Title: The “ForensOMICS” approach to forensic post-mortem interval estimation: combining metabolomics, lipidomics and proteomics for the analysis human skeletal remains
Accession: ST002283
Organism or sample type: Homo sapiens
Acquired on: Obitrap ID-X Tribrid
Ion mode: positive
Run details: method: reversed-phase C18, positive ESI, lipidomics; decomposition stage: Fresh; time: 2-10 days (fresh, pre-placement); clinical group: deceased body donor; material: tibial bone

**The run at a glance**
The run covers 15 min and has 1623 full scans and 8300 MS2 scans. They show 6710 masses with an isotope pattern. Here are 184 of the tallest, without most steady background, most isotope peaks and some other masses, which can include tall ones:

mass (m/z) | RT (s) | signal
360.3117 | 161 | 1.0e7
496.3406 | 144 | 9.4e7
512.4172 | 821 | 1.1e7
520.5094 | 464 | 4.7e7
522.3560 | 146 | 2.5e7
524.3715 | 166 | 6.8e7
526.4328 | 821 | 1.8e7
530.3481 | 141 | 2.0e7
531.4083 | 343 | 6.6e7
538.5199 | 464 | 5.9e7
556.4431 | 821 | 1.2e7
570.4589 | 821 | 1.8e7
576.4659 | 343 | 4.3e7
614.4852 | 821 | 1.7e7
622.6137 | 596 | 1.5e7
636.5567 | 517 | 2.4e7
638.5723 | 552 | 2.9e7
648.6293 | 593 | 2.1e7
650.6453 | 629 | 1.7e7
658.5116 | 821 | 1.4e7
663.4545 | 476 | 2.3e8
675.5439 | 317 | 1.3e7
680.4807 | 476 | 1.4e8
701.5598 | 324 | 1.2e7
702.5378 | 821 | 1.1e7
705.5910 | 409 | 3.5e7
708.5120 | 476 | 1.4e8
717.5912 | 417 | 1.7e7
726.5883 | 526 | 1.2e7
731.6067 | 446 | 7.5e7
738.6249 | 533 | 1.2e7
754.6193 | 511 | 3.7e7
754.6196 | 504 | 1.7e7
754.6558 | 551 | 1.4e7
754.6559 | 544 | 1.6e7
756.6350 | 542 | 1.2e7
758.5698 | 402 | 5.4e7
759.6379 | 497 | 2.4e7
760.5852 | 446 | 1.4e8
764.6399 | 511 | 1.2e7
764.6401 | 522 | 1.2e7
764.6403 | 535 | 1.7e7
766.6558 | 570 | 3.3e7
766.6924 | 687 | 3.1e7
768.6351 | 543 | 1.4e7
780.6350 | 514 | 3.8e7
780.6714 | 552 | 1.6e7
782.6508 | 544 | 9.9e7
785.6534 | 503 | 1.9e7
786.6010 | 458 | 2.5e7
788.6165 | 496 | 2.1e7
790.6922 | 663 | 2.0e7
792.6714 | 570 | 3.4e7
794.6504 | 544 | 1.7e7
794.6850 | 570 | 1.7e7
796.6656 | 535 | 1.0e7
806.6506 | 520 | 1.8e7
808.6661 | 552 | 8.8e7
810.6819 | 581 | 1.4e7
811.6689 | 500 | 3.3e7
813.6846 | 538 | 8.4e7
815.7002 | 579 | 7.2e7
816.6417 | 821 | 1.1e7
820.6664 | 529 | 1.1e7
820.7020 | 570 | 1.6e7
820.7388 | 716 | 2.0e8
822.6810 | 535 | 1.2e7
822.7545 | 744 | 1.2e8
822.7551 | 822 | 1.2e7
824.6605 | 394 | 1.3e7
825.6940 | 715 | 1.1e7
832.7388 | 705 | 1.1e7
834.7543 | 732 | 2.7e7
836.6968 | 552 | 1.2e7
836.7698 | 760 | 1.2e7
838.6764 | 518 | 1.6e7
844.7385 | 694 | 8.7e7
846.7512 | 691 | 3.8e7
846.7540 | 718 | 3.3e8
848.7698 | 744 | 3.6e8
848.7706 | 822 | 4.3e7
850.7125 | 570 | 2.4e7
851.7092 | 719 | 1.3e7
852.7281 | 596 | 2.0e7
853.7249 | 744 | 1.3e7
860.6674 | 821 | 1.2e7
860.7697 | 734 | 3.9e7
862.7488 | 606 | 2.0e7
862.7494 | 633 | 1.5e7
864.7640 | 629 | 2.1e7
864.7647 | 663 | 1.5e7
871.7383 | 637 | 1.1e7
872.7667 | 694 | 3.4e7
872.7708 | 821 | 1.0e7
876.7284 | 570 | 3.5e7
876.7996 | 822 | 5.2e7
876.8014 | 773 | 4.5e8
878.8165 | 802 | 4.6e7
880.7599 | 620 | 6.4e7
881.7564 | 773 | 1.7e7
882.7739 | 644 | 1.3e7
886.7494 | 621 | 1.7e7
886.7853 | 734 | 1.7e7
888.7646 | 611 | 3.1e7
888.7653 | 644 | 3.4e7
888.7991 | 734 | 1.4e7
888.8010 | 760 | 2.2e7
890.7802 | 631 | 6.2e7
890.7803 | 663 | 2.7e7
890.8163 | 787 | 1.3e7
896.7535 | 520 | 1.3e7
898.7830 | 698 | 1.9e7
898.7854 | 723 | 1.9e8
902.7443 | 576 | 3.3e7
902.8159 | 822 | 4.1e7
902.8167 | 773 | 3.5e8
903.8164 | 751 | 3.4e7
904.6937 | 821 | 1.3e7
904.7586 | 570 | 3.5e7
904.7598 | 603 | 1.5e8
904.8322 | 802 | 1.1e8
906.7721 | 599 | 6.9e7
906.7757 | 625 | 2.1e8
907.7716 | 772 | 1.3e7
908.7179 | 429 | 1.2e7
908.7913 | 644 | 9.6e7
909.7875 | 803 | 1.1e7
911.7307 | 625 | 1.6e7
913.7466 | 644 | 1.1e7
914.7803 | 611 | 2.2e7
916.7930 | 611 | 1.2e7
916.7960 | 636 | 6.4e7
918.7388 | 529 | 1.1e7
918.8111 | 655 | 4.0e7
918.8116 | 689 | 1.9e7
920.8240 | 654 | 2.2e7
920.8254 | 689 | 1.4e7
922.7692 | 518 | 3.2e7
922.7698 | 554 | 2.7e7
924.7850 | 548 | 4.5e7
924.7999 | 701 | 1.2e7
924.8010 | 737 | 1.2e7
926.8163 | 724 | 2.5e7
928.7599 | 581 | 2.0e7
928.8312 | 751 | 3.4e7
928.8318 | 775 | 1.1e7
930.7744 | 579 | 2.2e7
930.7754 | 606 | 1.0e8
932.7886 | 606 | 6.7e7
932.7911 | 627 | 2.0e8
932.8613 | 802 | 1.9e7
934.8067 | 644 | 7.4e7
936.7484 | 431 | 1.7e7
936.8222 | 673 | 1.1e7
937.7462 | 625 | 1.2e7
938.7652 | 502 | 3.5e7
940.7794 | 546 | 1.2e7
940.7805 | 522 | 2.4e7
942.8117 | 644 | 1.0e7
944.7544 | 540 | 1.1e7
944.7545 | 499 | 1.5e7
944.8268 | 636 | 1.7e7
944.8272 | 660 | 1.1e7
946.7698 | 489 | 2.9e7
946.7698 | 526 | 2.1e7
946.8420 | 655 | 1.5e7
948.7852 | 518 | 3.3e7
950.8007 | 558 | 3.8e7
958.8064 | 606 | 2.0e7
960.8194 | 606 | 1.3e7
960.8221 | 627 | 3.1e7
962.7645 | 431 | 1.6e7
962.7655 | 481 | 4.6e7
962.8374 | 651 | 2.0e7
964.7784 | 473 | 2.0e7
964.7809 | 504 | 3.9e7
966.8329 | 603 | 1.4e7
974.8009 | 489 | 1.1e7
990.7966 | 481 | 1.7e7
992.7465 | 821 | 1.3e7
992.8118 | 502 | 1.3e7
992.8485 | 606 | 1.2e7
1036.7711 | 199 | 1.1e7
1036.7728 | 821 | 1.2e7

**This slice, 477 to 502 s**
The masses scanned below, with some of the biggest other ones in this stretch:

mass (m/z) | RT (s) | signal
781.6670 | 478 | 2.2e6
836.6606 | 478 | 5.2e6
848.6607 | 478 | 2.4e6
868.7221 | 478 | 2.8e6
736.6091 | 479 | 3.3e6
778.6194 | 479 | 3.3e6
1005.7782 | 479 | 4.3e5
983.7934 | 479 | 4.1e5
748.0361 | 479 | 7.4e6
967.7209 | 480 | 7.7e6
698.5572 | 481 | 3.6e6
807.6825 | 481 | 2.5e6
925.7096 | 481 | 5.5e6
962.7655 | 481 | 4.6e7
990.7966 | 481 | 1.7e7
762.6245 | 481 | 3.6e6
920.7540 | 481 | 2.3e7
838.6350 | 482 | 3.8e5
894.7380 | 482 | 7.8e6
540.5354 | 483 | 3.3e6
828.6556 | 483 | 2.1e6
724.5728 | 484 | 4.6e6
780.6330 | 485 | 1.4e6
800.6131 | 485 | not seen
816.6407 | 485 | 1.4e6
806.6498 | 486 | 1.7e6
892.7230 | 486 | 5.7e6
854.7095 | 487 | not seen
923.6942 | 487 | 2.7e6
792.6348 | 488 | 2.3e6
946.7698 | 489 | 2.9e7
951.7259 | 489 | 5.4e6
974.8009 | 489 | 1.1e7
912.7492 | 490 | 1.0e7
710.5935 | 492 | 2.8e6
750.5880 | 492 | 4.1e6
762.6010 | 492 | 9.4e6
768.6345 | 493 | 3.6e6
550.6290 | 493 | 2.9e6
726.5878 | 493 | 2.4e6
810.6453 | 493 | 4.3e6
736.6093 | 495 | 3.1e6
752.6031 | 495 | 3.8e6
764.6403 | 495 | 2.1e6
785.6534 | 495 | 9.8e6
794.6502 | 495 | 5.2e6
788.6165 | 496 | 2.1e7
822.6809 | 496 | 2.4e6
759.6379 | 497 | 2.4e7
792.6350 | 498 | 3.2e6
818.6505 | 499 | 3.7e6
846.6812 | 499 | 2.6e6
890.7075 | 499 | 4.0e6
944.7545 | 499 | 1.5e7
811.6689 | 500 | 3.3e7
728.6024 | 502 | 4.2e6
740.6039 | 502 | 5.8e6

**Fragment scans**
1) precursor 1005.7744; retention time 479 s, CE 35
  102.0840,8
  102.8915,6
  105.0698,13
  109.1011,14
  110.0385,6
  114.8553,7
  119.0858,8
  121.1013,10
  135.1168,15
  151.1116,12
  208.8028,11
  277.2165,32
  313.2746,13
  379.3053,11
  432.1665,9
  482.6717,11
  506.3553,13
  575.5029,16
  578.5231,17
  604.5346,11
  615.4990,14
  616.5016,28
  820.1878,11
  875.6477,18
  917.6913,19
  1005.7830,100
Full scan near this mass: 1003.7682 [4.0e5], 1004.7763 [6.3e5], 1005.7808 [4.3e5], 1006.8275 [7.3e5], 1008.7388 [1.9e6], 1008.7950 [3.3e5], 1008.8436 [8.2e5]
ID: By mass alone: 151.1116 C10H15O+, 135.1168 C10H15+, 119.0858 C9H11+, 109.1011 C8H13+, 105.0698 C8H9+.

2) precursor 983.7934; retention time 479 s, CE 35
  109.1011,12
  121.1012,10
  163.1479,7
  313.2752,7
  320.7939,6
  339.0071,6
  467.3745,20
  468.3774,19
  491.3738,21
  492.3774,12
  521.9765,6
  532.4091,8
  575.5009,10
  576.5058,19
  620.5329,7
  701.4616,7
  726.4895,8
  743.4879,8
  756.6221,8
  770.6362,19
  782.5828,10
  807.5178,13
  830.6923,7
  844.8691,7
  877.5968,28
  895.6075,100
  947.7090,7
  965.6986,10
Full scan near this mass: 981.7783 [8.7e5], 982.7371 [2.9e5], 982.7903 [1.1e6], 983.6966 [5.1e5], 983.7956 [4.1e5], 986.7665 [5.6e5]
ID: By mass alone: 163.1479 C12H19+, 109.1011 C8H13+. The spectrum may be mixed.

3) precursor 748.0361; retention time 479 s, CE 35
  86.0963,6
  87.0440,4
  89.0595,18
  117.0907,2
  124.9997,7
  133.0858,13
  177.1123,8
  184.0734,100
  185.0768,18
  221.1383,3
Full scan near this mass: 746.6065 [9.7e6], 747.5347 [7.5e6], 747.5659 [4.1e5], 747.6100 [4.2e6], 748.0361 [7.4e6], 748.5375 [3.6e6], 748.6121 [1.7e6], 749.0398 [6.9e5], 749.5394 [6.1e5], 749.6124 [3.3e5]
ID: By mass alone: 89.0595 C4H9O2+, 86.0963 C5H12N+. Commonly read as 89.0595 (polyethylene glycol unit), though other structures fit. The spectrum may be mixed.

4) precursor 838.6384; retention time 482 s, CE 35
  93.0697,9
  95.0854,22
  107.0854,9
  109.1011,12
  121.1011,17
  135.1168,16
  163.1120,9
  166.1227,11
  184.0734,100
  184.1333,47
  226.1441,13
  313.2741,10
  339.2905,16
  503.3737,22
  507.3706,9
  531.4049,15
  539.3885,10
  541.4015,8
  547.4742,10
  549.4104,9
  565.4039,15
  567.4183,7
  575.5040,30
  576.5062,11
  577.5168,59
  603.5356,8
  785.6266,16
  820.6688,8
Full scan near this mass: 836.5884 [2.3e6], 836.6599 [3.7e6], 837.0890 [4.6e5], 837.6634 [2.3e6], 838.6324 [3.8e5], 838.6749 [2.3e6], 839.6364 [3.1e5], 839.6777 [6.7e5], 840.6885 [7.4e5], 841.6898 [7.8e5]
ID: By mass alone: 166.1227 C10H16NO+, 163.1120 C11H15O+, 135.1168 C10H15+, 109.1011 C8H13+, 107.0854 C8H11+, 95.0854 C7H11+, 93.0697 C7H9+. The spectrum may be mixed.

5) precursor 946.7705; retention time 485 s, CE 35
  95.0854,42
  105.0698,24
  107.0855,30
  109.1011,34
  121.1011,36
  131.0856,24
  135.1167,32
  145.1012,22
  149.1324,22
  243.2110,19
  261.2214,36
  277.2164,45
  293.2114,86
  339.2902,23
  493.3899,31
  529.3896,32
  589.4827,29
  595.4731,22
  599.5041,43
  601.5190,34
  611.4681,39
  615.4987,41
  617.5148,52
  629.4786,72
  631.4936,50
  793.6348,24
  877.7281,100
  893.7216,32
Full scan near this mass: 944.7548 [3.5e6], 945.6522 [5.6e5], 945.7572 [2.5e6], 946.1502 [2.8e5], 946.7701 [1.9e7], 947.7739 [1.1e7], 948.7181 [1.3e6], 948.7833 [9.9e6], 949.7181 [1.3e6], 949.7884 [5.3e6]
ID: Tentative composition C57H104NO9+. Estimated probability 0.72.
Assigned peaks: 893.7216 = C57H97O7+ loss of 2 H2O + NH3 | 631.4936 = C39H67O6+ | 629.4786 = C39H65O6+ | 617.5148 = C39H69O5+ | 615.4987 = C39H67O5+ | 601.5190 = C39H69O4+ | 599.5041 = C39H67O4+ | 589.4827 = C37H65O5+ | 529.3896 = C33H53O5+ | 493.3899 = C30H53O5+ | 339.2902 = C21H39O3+ | 293.2114 = C18H29O3+ | 277.2164 = C18H29O2+ | 261.2214 = C18H29O+ | 243.2110 = C18H27+ | 149.1324 = C11H17+ | 145.1012 = C11H13+ | 135.1167 = C10H15+ | 131.0856 = C10H11+ | 109.1011 = C8H13+ | 107.0855 = C8H11+ | 105.0698 = C8H9+ | 95.0854 = C7H11+

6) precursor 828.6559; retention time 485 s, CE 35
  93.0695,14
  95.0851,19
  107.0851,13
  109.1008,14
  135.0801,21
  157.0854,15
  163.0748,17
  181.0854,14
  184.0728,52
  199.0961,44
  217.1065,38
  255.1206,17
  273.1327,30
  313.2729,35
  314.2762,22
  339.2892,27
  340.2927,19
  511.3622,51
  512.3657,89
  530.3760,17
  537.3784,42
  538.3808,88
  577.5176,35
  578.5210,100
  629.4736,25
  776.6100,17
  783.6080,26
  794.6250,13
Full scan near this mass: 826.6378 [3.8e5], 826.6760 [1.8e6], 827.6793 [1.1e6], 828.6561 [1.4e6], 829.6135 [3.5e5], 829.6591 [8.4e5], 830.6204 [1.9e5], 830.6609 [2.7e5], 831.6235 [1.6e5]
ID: By mass alone: 109.1008 C8H13+, 107.0851 C8H11+, 95.0851 C7H11+, 93.0695 C7H9+.

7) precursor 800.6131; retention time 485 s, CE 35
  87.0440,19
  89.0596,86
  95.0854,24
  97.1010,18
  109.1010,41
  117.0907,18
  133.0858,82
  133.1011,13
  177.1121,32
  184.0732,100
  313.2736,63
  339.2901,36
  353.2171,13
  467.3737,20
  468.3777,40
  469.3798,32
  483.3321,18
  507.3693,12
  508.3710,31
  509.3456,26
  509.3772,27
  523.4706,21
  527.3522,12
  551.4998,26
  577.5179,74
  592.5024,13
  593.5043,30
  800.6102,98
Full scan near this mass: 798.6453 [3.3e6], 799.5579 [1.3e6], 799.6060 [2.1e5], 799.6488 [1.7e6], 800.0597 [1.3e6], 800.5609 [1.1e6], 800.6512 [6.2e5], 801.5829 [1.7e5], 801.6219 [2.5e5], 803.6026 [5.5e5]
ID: Tentative composition C45H87NO8P+. This scan alone may not settle the call. Estimated probability 0.76.
Assigned peaks: 800.6102 = C45H87NO8P+ precursor | 593.5043 = C37H70O3P+ | 592.5024 = C33H71NO5P+ | 577.5179 = C37H69O4+ | 551.4998 = C35H67O4+ | 523.4706 = C33H63O4+ | 509.3772 = C30H54O4P+ | 469.3798 = C28H54O3P+ | 467.3737 = C28H51O5+ | 339.2901 = C21H39O3+ | 313.2736 = C19H37O3+ | 184.0732 = C5H15NO4P+ | 117.0907 = C6H13O2+ | 109.1010 = C8H13+ | 97.1010 = C7H13+ | 95.0854 = C7H11+ | 87.0440 = C4H7O2+

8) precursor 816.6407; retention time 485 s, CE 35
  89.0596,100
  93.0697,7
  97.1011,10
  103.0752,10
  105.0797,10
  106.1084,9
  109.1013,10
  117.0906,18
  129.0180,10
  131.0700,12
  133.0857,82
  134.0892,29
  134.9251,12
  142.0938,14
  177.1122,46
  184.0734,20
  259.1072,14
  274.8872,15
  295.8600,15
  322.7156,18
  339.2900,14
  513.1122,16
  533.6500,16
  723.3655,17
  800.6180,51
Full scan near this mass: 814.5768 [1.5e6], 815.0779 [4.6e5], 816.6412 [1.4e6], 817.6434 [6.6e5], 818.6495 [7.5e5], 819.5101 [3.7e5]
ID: Tentative composition C42H90NO13+. Estimated probability 0.66.
Assigned peaks: 339.2900 = C21H39O3+ | 177.1122 = C8H17O4+ | 131.0700 = C6H11O3+ | 129.0180 = C5H5O4+ | 117.0906 = C6H13O2+ | 109.1013 = C8H13+ | 103.0752 = C5H11O2+ | 97.1011 = C7H13+ | 93.0697 = C7H9+ | 89.0596 = C4H9O2+
Ranked candidates for C42H86O13 [M+NH4]+: CCCCCCCCCCCCCCCCCCOCCOCCOCCOCCOCCOCCOCCOCCOCCOCCOCCOCCO: 0.20 | something else: 0.80

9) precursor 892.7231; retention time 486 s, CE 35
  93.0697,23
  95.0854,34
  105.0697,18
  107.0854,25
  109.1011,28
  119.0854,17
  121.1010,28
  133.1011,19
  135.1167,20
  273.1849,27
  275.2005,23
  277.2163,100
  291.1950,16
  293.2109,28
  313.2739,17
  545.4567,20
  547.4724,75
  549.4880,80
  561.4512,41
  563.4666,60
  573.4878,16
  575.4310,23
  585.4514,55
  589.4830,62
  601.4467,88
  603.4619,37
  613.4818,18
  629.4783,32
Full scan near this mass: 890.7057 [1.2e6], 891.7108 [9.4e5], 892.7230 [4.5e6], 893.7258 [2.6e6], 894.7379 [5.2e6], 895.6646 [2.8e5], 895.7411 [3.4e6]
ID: By mass alone: 135.1167 C10H15+, 119.0854 C9H11+, 109.1011 C8H13+, 107.0854 C8H11+, 105.0697 C8H9+, 95.0854 C7H11+, 93.0697 C7H9+.

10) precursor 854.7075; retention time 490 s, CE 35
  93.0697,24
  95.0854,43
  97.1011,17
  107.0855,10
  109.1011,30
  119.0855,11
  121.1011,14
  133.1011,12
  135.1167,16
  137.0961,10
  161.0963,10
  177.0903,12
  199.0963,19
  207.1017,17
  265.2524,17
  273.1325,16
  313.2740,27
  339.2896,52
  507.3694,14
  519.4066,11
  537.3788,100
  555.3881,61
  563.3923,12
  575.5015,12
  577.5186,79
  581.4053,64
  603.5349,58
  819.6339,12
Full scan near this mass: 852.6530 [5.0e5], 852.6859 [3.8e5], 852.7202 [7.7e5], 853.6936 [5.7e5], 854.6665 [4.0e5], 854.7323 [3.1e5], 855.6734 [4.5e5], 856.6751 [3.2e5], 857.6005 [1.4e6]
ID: Tentative composition C50H96NO9+. Estimated probability 0.58.
Assigned peaks: 603.5349 = C39H71O4+ | 577.5186 = C37H69O4+ | 575.5015 = C37H67O4+ | 555.3881 = C31H55O8+ | 339.2896 = C21H39O3+ | 313.2740 = C19H37O3+ | 273.1325 = C13H21O6+ | 265.2524 = C18H33O+ | 207.1017 = C12H15O3+ | 199.0963 = C10H15O4+ | 177.0903 = C11H13O2+ | 161.0963 = C11H13O+ | 137.0961 = C9H13O+ | 135.1167 = C10H15+ | 119.0855 = C9H11+ | 109.1011 = C8H13+ | 107.0855 = C8H11+ | 97.1011 = C7H13+ | 95.0854 = C7H11+ | 93.0697 = C7H9+

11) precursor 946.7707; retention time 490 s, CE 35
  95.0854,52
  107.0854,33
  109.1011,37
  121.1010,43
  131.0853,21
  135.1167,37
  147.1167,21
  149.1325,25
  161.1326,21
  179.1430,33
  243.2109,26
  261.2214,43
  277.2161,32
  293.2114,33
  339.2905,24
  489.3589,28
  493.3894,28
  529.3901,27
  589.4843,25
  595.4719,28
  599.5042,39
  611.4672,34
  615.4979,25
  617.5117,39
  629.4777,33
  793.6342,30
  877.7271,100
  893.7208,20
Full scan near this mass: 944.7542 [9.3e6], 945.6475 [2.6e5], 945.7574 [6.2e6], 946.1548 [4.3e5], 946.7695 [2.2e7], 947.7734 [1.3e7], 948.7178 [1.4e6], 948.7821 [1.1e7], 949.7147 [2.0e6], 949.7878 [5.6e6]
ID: Tentative composition C57H104NO9+. Estimated probability 0.72.
Assigned peaks: 893.7208 = C57H97O7+ loss of 2 H2O + NH3 | 629.4777 = C39H65O6+ | 617.5117 = C39H69O5+ | 615.4979 = C39H67O5+ | 599.5042 = C39H67O4+ | 589.4843 = C37H65O5+ | 529.3901 = C33H53O5+ | 493.3894 = C30H53O5+ | 339.2905 = C21H39O3+ | 293.2114 = C18H29O3+ | 277.2161 = C18H29O2+ | 261.2214 = C18H29O+ | 243.2109 = C18H27+ | 179.1430 = C12H19O+ | 161.1326 = C12H17+ | 149.1325 = C11H17+ | 147.1167 = C11H15+ | 135.1167 = C10H15+ | 131.0853 = C10H11+ | 109.1011 = C8H13+ | 107.0854 = C8H11+ | 95.0854 = C7H11+

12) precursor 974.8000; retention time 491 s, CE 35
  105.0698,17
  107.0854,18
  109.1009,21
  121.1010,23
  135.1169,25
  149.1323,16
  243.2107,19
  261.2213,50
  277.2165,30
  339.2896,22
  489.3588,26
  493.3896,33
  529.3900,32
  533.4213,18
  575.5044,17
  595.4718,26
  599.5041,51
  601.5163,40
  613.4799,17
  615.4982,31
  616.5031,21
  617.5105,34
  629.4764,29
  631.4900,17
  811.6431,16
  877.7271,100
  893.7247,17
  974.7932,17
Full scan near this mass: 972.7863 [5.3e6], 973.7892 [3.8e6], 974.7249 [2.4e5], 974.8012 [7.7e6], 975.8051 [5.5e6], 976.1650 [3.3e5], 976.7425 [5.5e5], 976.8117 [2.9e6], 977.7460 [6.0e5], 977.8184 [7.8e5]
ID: By mass alone: 149.1323 C11H17+, 135.1169 C10H15+, 109.1009 C8H13+, 107.0854 C8H11+, 105.0698 C8H9+.

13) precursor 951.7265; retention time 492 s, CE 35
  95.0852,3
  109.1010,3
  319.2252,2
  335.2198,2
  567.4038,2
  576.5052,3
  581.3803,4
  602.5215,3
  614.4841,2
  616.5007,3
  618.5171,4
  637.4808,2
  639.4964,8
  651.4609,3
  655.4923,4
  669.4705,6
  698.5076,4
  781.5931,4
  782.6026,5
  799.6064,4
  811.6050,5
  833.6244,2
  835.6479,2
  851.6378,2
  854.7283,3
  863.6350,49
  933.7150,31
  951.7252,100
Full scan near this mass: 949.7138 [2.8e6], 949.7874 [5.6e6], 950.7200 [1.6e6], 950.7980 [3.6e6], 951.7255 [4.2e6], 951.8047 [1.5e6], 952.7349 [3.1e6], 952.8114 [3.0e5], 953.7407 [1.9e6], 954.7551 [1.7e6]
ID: Tentative composition C57H100NaO9+.
Assigned peaks: 951.7252 = C57H100NaO9+ precursor | 933.7150 = C57H98NaO8+ loss of H2O | 863.6350 = C52H88NaO8+ loss of C5H12O | 851.6378 = C51H88NaO8+ | 833.6244 = C51H86NaO7+ | 651.4609 = C39H64NaO6+ | 581.3803 = C34H54NaO6+ | 109.1010 = C8H13+ | 95.0852 = C7H11+

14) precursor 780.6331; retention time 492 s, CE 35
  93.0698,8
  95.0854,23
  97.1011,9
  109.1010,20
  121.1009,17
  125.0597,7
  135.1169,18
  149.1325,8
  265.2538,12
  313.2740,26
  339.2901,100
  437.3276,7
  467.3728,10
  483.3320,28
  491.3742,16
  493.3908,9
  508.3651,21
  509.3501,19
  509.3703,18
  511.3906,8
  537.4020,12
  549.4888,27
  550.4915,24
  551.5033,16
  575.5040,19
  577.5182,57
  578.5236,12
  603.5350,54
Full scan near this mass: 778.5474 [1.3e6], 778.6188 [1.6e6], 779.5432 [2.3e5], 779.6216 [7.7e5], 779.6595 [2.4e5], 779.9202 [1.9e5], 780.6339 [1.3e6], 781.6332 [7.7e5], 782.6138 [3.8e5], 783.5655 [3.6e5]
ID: By mass alone: 149.1325 C11H17+, 135.1169 C10H15+, 125.0597 C7H9O2+, 109.1010 C8H13+, 97.1011 C7H13+, 95.0854 C7H11+, 93.0698 C7H9+.

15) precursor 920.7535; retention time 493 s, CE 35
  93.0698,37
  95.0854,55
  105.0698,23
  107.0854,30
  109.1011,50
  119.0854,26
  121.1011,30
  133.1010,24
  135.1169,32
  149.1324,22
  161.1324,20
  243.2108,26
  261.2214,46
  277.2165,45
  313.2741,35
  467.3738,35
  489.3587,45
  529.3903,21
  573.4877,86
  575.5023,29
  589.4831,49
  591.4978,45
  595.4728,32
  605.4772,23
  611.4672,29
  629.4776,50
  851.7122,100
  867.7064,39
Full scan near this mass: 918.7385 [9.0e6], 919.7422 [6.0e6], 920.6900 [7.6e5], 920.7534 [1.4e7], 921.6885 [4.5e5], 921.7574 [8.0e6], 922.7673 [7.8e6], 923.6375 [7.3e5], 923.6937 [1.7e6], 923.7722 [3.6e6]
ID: Tentative composition C55H102NO9+. Estimated probability 0.71.
Assigned peaks: 867.7064 = C55H95O7+ loss of 2 H2O + NH3 | 605.4772 = C37H65O6+ | 591.4978 = C37H67O5+ | 589.4831 = C37H65O5+ | 575.5023 = C37H67O4+ | 573.4877 = C37H65O4+ | 489.3587 = C30H49O5+ | 467.3738 = C28H51O5+ | 313.2741 = C19H37O3+ | 277.2165 = C18H29O2+ | 261.2214 = C18H29O+ | 243.2108 = C18H27+ | 161.1324 = C12H17+ | 149.1324 = C11H17+ | 135.1169 = C10H15+ | 119.0854 = C9H11+ | 109.1011 = C8H13+ | 107.0854 = C8H11+ | 105.0698 = C8H9+ | 95.0854 = C7H11+ | 93.0698 = C7H9+

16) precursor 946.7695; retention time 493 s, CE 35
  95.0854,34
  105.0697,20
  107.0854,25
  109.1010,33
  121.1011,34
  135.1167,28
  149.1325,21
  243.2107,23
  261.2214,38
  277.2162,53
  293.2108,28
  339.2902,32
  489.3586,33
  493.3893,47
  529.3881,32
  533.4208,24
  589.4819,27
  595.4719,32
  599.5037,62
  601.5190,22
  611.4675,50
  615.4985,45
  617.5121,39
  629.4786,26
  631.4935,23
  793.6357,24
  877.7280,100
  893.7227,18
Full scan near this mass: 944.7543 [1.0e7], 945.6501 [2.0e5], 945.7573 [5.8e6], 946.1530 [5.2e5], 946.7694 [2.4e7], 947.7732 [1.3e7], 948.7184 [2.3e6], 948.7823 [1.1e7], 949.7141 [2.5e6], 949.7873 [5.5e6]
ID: Tentative composition C57H104NO9+. Estimated probability 0.72.
Assigned peaks: 893.7227 = C57H97O7+ loss of 2 H2O + NH3 | 631.4935 = C39H67O6+ | 629.4786 = C39H65O6+ | 617.5121 = C39H69O5+ | 615.4985 = C39H67O5+ | 601.5190 = C39H69O4+ | 599.5037 = C39H67O4+ | 589.4819 = C37H65O5+ | 533.4208 = C33H57O5+ | 529.3881 = C33H53O5+ | 493.3893 = C30H53O5+ | 489.3586 = C30H49O5+ | 339.2902 = C21H39O3+ | 293.2108 = C18H29O3+ | 277.2162 = C18H29O2+ | 261.2214 = C18H29O+ | 243.2107 = C18H27+ | 149.1325 = C11H17+ | 135.1167 = C10H15+ | 109.1010 = C8H13+ | 107.0854 = C8H11+ | 105.0697 = C8H9+ | 95.0854 = C7H11+

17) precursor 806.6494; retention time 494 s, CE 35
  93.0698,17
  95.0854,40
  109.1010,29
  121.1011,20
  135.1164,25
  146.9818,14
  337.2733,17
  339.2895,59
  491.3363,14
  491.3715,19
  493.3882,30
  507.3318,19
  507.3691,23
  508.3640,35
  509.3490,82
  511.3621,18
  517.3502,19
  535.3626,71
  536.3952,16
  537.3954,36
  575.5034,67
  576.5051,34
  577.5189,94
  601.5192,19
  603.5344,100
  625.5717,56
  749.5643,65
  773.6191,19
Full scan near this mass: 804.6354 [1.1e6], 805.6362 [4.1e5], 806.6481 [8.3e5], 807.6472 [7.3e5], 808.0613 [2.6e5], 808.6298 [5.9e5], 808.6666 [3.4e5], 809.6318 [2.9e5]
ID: Tentative composition C48H88NO8+. Estimated probability 0.80.
Assigned peaks: 773.6191 = C47H83NO7+• | 625.5717 = C46H73+ | 603.5344 = C39H71O4+ | 601.5192 = C39H69O4+ | 577.5189 = C37H69O4+ | 575.5034 = C37H67O4+ | 536.3952 = C31H54NO6+ | 535.3626 = C31H51O7+ | 511.3621 = C29H51O7+ | 509.3490 = C29H49O7+ | 508.3640 = C29H50NO6+ | 507.3691 = C30H51O6+ | 507.3318 = C29H47O7+ | 493.3882 = C30H53O5+ | 491.3715 = C30H51O5+ | 491.3363 = C29H47O6+ | 339.2895 = C21H39O3+ | 337.2733 = C21H37O3+ | 135.1164 = C10H15+ | 109.1010 = C8H13+ | 95.0854 = C7H11+ | 93.0698 = C7H9+

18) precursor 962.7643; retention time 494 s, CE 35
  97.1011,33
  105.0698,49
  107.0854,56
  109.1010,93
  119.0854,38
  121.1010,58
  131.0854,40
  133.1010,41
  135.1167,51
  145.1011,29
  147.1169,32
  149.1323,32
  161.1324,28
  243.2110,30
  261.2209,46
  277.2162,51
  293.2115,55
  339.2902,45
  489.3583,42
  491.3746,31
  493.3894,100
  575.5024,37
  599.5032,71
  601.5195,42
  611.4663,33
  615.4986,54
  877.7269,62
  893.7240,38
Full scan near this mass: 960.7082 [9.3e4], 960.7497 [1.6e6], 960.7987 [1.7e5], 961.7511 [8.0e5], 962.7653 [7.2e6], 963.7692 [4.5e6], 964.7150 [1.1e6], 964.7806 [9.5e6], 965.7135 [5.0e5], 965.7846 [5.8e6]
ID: Tentative composition C57H104NO10+. This ion alone may not settle the call. Estimated probability 0.50.
Assigned peaks: 615.4986 = C39H67O5+ | 601.5195 = C39H69O4+ | 599.5032 = C39H67O4+ | 575.5024 = C37H67O4+ | 493.3894 = C30H53O5+ | 489.3583 = C30H49O5+ | 339.2902 = C21H39O3+ | 293.2115 = C18H29O3+ | 277.2162 = C18H29O2+ | 261.2209 = C18H29O+ | 243.2110 = C18H27+ | 161.1324 = C12H17+ | 149.1323 = C11H17+ | 147.1169 = C11H15+ | 145.1011 = C11H13+ | 135.1167 = C10H15+ | 131.0854 = C10H11+ | 119.0854 = C9H11+ | 109.1010 = C8H13+ | 107.0854 = C8H11+ | 105.0698 = C8H9+ | 97.1011 = C7H13+

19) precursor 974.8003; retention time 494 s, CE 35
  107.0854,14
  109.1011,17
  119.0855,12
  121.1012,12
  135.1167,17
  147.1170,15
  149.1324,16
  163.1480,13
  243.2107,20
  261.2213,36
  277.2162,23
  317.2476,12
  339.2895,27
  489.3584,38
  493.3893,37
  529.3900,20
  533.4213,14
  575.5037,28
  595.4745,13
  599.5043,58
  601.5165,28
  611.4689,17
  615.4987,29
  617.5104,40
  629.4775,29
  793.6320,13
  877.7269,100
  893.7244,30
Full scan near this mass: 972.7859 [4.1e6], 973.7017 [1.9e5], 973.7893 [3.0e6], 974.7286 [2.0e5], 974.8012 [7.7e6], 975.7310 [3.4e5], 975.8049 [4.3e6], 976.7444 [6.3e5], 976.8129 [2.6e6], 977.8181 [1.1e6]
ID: By mass alone: 163.1480 C12H19+, 149.1324 C11H17+, 147.1170 C11H15+, 135.1167 C10H15+, 119.0855 C9H11+, 109.1011 C8H13+, 107.0854 C8H11+.

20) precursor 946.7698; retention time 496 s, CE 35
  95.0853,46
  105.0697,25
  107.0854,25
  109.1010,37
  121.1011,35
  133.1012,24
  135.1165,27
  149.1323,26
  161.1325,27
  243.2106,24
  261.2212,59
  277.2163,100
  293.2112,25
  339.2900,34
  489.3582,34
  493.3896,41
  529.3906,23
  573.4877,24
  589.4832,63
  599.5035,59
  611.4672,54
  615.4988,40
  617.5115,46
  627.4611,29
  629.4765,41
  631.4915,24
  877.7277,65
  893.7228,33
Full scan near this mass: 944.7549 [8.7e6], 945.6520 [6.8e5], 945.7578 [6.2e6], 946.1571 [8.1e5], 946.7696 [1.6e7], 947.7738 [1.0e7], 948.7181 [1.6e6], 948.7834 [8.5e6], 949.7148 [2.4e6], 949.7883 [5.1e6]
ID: Tentative composition C57H104NO9+.
Assigned peaks: 893.7228 = C57H97O7+ loss of 2 H2O + NH3 | 631.4915 = C39H67O6+ | 629.4765 = C39H65O6+ | 617.5115 = C39H69O5+ | 615.4988 = C39H67O5+ | 599.5035 = C39H67O4+ | 589.4832 = C37H65O5+ | 573.4877 = C37H65O4+ | 529.3906 = C33H53O5+ | 493.3896 = C30H53O5+ | 489.3582 = C30H49O5+ | 339.2900 = C21H39O3+ | 293.2112 = C18H29O3+ | 277.2163 = C18H29O2+ | 261.2212 = C18H29O+ | 243.2106 = C18H27+ | 161.1325 = C12H17+ | 149.1323 = C11H17+ | 135.1165 = C10H15+ | 109.1010 = C8H13+ | 107.0854 = C8H11+ | 105.0697 = C8H9+ | 95.0853 = C7H11+

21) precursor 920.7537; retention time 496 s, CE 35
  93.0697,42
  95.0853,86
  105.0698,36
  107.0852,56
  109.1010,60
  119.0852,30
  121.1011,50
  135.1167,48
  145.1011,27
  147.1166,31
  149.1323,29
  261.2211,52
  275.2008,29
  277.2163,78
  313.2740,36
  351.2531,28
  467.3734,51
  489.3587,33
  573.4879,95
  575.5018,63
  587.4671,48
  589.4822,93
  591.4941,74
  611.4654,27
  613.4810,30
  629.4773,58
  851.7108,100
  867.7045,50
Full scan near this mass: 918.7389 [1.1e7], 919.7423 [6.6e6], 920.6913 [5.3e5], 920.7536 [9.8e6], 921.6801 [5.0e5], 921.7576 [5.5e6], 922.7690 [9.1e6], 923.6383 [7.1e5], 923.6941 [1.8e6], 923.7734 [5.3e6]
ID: Tentative composition C55H102NO9+. Estimated probability 0.71.
Assigned peaks: 867.7045 = C55H95O7+ loss of 2 H2O + NH3 | 589.4822 = C37H65O5+ | 587.4671 = C37H63O5+ | 575.5018 = C37H67O4+ | 573.4879 = C37H65O4+ | 489.3587 = C30H49O5+ | 467.3734 = C28H51O5+ | 351.2531 = C21H35O4+ | 313.2740 = C19H37O3+ | 277.2163 = C18H29O2+ | 275.2008 = C18H27O2+ | 261.2211 = C18H29O+ | 149.1323 = C11H17+ | 147.1166 = C11H15+ | 145.1011 = C11H13+ | 135.1167 = C10H15+ | 119.0852 = C9H11+ | 109.1010 = C8H13+ | 107.0852 = C8H11+ | 105.0698 = C8H9+ | 95.0853 = C7H11+ | 93.0697 = C7H9+

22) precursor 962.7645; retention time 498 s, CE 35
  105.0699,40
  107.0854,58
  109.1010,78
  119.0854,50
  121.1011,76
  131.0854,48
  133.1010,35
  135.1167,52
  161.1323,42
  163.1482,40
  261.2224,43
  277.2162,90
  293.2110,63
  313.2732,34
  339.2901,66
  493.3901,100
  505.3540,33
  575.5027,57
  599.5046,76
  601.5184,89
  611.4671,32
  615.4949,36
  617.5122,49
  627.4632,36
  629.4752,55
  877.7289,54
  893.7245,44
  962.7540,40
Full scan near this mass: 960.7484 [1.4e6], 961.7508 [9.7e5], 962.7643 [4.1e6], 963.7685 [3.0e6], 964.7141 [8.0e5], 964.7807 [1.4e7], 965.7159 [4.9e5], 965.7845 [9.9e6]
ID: Tentative composition C57H104NO10+. This ion alone may not settle the call. Estimated probability 0.54.
Assigned peaks: 962.7540 = C57H104NO10+ precursor | 629.4752 = C39H65O6+ | 617.5122 = C39H69O5+ | 615.4949 = C39H67O5+ | 601.5184 = C39H69O4+ | 599.5046 = C39H67O4+ | 575.5027 = C37H67O4+ | 493.3901 = C30H53O5+ | 339.2901 = C21H39O3+ | 313.2732 = C19H37O3+ | 293.2110 = C18H29O3+ | 277.2162 = C18H29O2+ | 261.2224 = C18H29O+ | 163.1482 = C12H19+ | 161.1323 = C12H17+ | 135.1167 = C10H15+ | 131.0854 = C10H11+ | 119.0854 = C9H11+ | 109.1010 = C8H13+ | 107.0854 = C8H11+ | 105.0699 = C8H9+

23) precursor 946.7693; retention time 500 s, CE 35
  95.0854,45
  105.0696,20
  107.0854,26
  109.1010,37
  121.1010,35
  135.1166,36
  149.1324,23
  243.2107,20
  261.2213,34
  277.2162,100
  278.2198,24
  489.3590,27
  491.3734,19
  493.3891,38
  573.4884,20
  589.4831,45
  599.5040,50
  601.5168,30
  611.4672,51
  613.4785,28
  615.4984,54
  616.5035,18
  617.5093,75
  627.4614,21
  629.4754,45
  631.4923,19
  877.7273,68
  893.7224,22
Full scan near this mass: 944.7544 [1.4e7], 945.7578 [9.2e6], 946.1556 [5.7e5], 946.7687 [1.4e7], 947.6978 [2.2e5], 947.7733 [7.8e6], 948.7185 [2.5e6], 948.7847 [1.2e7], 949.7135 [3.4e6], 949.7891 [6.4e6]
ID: Tentative composition C57H104NO9+. Estimated probability 0.72.
Assigned peaks: 893.7224 = C57H97O7+ loss of 2 H2O + NH3 | 631.4923 = C39H67O6+ | 629.4754 = C39H65O6+ | 615.4984 = C39H67O5+ | 613.4785 = C39H65O5+ | 601.5168 = C39H69O4+ | 599.5040 = C39H67O4+ | 589.4831 = C37H65O5+ | 573.4884 = C37H65O4+ | 493.3891 = C30H53O5+ | 491.3734 = C30H51O5+ | 277.2162 = C18H29O2+ | 261.2213 = C18H29O+ | 243.2107 = C18H27+ | 149.1324 = C11H17+ | 135.1166 = C10H15+ | 109.1010 = C8H13+ | 107.0854 = C8H11+ | 105.0696 = C8H9+ | 95.0854 = C7H11+

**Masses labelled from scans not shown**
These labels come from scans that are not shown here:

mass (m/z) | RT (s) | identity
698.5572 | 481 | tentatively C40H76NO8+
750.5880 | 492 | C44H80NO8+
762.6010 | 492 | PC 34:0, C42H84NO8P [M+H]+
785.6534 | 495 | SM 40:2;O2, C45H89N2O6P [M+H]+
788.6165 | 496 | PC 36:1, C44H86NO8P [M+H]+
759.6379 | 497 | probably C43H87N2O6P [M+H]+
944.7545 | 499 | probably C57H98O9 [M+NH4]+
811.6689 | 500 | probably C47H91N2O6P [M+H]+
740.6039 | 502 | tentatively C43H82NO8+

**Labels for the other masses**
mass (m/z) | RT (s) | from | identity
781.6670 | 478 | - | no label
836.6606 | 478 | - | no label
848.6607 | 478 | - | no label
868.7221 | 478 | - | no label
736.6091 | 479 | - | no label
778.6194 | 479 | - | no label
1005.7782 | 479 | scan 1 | no label
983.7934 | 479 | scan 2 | no label
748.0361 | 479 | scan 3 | no label
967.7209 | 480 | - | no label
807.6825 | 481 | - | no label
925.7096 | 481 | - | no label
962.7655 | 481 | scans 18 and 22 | tentatively C57H104NO10+
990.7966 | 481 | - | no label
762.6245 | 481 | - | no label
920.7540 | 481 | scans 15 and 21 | tentatively C55H102NO9+
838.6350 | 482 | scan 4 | no label
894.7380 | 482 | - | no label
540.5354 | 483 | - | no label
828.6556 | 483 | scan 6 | no label
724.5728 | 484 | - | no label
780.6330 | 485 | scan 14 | no label
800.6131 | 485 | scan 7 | tentatively C45H87NO8P+ (not in the survey scan, so doubtful)
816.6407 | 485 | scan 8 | tentatively C42H90NO13+
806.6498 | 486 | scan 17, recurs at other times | tentatively C48H88NO8+ (perhaps background, or a peak's tail)
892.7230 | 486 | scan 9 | no label
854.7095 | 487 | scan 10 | tentatively C50H96NO9+ (not in the survey scan, so doubtful)
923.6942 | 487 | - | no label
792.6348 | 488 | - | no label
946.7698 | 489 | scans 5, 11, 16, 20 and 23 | tentatively C57H104NO9+
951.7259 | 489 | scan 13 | tentatively C57H100NaO9+
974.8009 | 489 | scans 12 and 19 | no label
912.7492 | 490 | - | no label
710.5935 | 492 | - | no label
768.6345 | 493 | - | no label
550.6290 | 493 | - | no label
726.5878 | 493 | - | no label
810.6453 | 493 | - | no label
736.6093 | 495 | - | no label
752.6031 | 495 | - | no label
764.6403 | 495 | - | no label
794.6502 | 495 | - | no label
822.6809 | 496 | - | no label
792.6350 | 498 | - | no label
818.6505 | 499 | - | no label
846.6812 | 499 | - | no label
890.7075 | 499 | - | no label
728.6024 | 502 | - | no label